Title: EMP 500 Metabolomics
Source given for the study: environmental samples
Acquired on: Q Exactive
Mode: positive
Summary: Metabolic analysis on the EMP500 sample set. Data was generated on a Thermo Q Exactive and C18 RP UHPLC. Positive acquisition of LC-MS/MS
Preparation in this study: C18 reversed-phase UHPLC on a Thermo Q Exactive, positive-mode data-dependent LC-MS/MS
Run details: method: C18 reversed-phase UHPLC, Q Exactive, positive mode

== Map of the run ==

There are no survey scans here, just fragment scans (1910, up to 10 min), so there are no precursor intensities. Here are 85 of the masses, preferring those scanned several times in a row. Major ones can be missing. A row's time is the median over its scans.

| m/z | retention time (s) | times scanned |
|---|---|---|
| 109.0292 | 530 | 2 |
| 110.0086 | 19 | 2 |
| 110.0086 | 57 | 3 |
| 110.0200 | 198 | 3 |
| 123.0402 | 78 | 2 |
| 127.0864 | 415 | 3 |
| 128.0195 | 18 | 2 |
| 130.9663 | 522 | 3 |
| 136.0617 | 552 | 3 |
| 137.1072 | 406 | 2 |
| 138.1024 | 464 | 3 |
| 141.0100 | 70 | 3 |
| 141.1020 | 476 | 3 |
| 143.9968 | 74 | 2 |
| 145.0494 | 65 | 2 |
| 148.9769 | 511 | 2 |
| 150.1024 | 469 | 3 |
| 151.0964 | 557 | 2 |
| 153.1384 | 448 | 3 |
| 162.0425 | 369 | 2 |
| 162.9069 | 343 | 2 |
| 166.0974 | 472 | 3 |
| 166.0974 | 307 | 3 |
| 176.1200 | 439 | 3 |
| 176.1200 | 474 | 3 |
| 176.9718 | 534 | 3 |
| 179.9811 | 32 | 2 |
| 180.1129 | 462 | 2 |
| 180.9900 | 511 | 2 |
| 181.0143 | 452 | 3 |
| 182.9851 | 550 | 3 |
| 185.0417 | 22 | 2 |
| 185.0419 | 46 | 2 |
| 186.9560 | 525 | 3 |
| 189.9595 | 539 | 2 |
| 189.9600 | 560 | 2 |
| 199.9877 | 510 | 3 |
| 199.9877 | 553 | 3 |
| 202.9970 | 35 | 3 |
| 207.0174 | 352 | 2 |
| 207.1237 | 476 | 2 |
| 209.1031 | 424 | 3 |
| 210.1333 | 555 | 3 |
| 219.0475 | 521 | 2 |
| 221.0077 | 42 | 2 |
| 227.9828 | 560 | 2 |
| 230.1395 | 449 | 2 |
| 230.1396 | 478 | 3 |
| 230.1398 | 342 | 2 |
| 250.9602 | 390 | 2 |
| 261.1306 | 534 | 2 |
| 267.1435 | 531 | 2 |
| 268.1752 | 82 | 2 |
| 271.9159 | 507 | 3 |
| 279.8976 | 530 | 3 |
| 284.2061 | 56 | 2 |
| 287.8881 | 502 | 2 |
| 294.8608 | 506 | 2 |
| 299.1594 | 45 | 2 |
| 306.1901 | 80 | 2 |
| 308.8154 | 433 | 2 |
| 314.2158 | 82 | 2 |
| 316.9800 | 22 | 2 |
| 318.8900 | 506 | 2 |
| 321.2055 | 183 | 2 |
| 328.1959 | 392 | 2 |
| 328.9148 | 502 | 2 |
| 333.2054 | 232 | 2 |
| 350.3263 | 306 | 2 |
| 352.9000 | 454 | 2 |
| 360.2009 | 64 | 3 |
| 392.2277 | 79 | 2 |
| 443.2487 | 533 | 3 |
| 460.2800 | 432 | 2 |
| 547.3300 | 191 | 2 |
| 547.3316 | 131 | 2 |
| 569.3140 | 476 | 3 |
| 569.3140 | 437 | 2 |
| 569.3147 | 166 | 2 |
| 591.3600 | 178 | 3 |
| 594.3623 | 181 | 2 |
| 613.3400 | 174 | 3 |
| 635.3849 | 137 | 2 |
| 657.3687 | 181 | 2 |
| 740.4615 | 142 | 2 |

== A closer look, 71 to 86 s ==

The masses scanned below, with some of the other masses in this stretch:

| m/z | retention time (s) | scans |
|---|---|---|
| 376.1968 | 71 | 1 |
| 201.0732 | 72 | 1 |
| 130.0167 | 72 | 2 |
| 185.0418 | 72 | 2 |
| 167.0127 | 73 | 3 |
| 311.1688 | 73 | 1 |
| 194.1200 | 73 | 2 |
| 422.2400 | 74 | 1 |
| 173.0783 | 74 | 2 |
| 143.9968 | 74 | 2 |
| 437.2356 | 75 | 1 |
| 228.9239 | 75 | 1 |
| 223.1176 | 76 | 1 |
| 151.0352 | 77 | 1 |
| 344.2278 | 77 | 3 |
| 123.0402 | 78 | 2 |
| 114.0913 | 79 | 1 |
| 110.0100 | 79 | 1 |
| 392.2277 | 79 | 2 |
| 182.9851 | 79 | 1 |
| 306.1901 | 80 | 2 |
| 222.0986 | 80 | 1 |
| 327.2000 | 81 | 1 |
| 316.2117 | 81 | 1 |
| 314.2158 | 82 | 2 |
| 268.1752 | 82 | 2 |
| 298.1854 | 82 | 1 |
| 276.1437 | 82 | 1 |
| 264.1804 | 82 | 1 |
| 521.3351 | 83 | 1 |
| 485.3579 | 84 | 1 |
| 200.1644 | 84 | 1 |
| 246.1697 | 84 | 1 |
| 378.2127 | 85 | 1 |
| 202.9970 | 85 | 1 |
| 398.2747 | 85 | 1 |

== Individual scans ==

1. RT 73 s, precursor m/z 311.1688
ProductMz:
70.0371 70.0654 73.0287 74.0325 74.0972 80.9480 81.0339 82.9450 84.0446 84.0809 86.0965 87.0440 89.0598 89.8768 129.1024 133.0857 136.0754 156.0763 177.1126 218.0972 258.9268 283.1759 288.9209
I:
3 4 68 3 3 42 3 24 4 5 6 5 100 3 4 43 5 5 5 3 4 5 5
C13H27O8+; most likely C13H26O8 as [M+H]+. No structure assigned. A better scan would help confirm this.
Fragment ions:
- 283.1759 C12H27O7+ loss of CO
- 177.1126 C8H17O4+
- 89.0598 C4H9O2+
- 87.0440 C4H7O2+
- 73.0287 C3H5O2+
Candidates for C13H26O8 [M+H]+, with the chance of each:
- O=COCCOCCOCCOCCOCCOCCO, p=0.43
- O=C(O)CCOCCOCCOCCOCCOCCO, p=0.04
- other, p=0.53

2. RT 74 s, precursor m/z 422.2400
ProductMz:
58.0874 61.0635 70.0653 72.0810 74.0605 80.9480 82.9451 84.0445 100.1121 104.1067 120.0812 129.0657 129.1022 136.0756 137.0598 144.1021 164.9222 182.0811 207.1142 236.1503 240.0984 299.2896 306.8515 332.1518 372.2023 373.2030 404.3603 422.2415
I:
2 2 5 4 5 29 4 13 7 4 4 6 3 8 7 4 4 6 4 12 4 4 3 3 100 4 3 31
Fragments with one fitting formula: 136.0756 C8H10NO+, 129.0657 C5H9N2O2+, 100.1121 C6H14N+, 84.0445 C4H6NO+.

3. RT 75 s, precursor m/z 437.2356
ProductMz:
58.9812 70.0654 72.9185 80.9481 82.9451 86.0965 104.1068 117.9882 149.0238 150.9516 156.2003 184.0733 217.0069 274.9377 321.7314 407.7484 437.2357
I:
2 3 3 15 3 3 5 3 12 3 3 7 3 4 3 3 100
Fragments with one fitting formula: 104.1068 C5H14NO+, 86.0965 C5H12N+, 70.0654 C4H8N+.

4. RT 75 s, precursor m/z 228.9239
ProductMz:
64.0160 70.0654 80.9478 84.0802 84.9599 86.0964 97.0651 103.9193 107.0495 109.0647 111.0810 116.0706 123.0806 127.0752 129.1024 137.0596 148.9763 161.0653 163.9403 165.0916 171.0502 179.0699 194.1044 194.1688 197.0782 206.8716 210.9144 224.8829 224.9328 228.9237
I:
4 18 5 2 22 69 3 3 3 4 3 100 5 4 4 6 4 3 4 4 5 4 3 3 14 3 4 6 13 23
No annotation.

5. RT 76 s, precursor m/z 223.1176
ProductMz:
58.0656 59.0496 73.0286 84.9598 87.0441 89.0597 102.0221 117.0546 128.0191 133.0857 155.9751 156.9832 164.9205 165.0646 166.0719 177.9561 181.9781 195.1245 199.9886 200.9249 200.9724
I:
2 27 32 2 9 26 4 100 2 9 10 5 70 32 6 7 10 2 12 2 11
[M+H]+ of C9H18O6; best candidate, uncertain: 2-[2-[2-(2-hydroxyethoxy)ethoxy]ethoxy]ethyl formate, O=COCCOCCOCCOCCO.
Fragment ions:
- 117.0546 C5H9O3+
- 89.0597 C4H9O2+
- 87.0441 C4H7O2+
- 73.0286 C3H5O2+
- 59.0496 C3H7O+
Candidates for C9H18O6 [M+H]+, with the chance of each:
- 2-[2-[2-(2-hydroxyethoxy)ethoxy]ethoxy]ethyl formate, O=COCCOCCOCCOCCO, p=0.68
- other, p=0.32

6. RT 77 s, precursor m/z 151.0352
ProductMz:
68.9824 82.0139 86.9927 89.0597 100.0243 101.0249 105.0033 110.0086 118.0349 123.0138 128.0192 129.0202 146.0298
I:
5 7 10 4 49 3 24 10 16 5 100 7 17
Probably not a sample metabolite as such: magnesium adduct ion, MgC5H7N2O2+.

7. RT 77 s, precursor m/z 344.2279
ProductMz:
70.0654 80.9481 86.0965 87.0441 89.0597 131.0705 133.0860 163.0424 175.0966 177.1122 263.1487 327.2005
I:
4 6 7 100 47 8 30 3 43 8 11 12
Likely heptaethylene glycol, OCCOCCOCCOCCOCCOCCOCCO (C14H30O8, [M+NH4]+). Class: Organooxygen compounds.
Fragment ions:
- 327.2005 C14H31O8+ loss of NH3
- 263.1487 C12H23O6+
- 177.1122 C8H17O4+
- 175.0966 C8H15O4+
- 131.0705 C6H11O3+
- 89.0597 C4H9O2+
- 87.0441 C4H7O2+
Candidates for C14H30O8 [M+NH4]+, with the chance of each:
- heptaethylene glycol, OCCOCCOCCOCCOCCOCCOCCO, p=0.85
- other, p=0.15

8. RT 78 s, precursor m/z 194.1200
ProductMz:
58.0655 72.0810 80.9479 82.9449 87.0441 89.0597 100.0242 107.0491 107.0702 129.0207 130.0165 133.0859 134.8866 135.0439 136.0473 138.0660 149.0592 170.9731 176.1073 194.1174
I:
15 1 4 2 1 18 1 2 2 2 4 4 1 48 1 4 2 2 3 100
C11H16NO2+; most likely C11H15NO2 as [M+H]+. No structure assigned.
Fragment ions:
- 194.1174 C11H16NO2+ (precursor)
- 176.1073 C11H14NO+ loss of H2O
- 135.0439 C8H7O2+ loss of C3H9N
- 107.0491 C7H7O+ loss of C4H9NO
- 58.0655 C3H8N+
Candidates for C11H15NO2 [M+H]+, with the chance of each:
- Butyl 4-aminobenzoate, CCCCOC(=O)c1ccc(N)cc1, p=0.20
- pentyl pyridine-4-carboxylate, CCCCCOC(=O)c1ccncc1, p=0.04
- other, p=0.76

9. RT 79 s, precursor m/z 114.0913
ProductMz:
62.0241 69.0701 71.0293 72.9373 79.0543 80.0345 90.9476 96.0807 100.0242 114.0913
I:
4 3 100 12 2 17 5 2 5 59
Best ion formula, uncertain: C6H12NO+. Some main peaks are unassigned, so the spectrum may be mixed.

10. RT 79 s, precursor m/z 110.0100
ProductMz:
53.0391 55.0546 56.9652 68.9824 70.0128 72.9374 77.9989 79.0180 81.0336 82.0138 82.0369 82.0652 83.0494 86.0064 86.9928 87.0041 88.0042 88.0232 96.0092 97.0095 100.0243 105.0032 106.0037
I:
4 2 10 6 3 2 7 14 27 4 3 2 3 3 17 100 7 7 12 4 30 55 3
Probably not a sample metabolite as such: magnesium adduct ion, MgC3H4NO2+.

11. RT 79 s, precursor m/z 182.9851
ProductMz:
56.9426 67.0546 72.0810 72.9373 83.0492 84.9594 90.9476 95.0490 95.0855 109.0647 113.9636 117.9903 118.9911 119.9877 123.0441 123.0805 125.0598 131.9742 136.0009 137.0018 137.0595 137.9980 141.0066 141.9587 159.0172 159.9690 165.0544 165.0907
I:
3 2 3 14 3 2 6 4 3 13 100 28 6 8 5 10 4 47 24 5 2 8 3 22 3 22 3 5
Probably not a sample metabolite as such: iron adduct ion, FeC5H7N2O2+. A better scan would help confirm this.

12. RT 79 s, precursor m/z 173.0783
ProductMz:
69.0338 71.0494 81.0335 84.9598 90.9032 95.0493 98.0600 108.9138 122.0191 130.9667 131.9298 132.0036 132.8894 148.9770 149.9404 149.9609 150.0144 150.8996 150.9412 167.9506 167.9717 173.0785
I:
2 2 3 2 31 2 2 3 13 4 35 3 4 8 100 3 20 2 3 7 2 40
Best ion formula, uncertain: C6H14NaO4+. Some main peaks are unassigned, so the spectrum may be mixed.

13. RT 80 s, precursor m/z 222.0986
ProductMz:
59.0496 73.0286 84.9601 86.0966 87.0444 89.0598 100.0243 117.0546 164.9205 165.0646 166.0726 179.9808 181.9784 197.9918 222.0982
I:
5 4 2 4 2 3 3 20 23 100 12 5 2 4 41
C9H12N5O2+; most likely C9H11N5O2 as [M+H]+. No structure assigned. Class: Pteridines and derivatives.
Fragment ions:
- 222.0982 C9H12N5O2+ (precursor)
- 166.0726 C6H8N5O+ loss of C3H4O
- 165.0646 C6H7N5O+•
- 73.0286 C3H5O2+
- 59.0496 C3H7O+

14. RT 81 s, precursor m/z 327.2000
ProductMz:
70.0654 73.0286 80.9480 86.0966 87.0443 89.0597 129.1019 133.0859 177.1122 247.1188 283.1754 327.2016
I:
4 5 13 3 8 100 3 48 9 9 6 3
Likely heptaethylene glycol, OCCOCCOCCOCCOCCOCCOCCO (C14H30O8, [M+H]+). Class: Organooxygen compounds.
Fragment ions:
- 327.2016 C14H31O8+ (precursor)
- 283.1754 C12H27O7+ loss of C2H4O
- 177.1122 C8H17O4+
- 89.0597 C4H9O2+
- 87.0443 C4H7O2+
- 73.0286 C3H5O2+
Candidates for C14H30O8 [M+H]+, with the chance of each:
- heptaethylene glycol, OCCOCCOCCOCCOCCOCCOCCO, p=0.72
- other, p=0.28

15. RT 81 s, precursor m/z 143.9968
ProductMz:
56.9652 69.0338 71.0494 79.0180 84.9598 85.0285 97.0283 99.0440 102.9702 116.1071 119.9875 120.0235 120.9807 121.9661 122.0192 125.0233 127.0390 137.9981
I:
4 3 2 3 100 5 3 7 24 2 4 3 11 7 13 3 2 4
Likely inorganic or metal-containing ion.

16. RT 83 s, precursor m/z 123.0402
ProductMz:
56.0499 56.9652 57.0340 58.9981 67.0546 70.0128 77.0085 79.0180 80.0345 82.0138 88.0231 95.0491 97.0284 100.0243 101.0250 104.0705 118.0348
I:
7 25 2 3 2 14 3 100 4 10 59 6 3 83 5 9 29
Fragments with one fitting formula: 56.0499 C3H6N+.

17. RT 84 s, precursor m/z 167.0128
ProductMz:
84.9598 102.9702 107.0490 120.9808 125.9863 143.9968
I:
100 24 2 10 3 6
Likely inorganic or metal-containing ion.

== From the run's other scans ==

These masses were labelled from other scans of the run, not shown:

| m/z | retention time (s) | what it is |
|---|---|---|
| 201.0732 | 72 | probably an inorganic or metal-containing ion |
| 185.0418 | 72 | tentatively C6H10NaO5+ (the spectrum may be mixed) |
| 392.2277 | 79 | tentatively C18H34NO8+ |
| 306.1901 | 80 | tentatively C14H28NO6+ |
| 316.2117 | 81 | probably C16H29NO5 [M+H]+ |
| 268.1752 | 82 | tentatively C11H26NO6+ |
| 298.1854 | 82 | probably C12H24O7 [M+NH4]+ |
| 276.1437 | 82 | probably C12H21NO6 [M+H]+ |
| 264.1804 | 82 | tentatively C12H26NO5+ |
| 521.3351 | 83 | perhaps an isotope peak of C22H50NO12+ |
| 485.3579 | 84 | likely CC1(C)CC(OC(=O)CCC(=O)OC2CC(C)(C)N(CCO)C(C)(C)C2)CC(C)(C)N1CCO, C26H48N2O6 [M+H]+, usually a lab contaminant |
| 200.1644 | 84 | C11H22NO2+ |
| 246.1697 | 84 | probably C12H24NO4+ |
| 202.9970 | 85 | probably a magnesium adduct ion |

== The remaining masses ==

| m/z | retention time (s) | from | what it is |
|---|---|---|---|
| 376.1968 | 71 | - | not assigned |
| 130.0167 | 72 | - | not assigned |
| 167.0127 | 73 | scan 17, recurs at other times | probably an inorganic or metal-containing ion (perhaps background, or a peak's tail) |
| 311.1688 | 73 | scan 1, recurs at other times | probably C13H26O8 [M+H]+ (perhaps background, or a peak's tail) |
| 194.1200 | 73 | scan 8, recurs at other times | probably C11H15NO2 [M+H]+ (perhaps background, or a peak's tail) |
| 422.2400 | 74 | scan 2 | not assigned |
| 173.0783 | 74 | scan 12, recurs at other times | tentatively C6H14NaO4+ (the spectrum may be mixed) (perhaps background, or a peak's tail) |
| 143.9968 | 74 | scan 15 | probably an inorganic or metal-containing ion |
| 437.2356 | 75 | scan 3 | not assigned |
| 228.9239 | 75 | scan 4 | not assigned |
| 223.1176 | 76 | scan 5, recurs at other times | tentatively 2-[2-[2-(2-hydroxyethoxy)ethoxy]ethoxy]ethyl formate, C9H18O6 [M+H]+, usually a lab contaminant (perhaps background, or a peak's tail) |
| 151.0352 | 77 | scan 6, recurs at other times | probably a magnesium adduct ion (perhaps background, or a peak's tail) |
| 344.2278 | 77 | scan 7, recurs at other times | likely heptaethylene glycol, C14H30O8 [M+NH4]+, usually a lab contaminant (perhaps background, or a peak's tail) |
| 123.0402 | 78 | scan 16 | not assigned |
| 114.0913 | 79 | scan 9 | tentatively C6H12NO+ (the spectrum may be mixed) |
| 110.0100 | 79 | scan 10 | probably a magnesium adduct ion |
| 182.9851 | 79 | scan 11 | probably an iron adduct ion |
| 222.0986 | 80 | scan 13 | probably C9H11N5O2 [M+H]+ |
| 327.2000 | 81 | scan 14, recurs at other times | likely heptaethylene glycol, C14H30O8 [M+H]+, usually a lab contaminant (perhaps background, or a peak's tail) |
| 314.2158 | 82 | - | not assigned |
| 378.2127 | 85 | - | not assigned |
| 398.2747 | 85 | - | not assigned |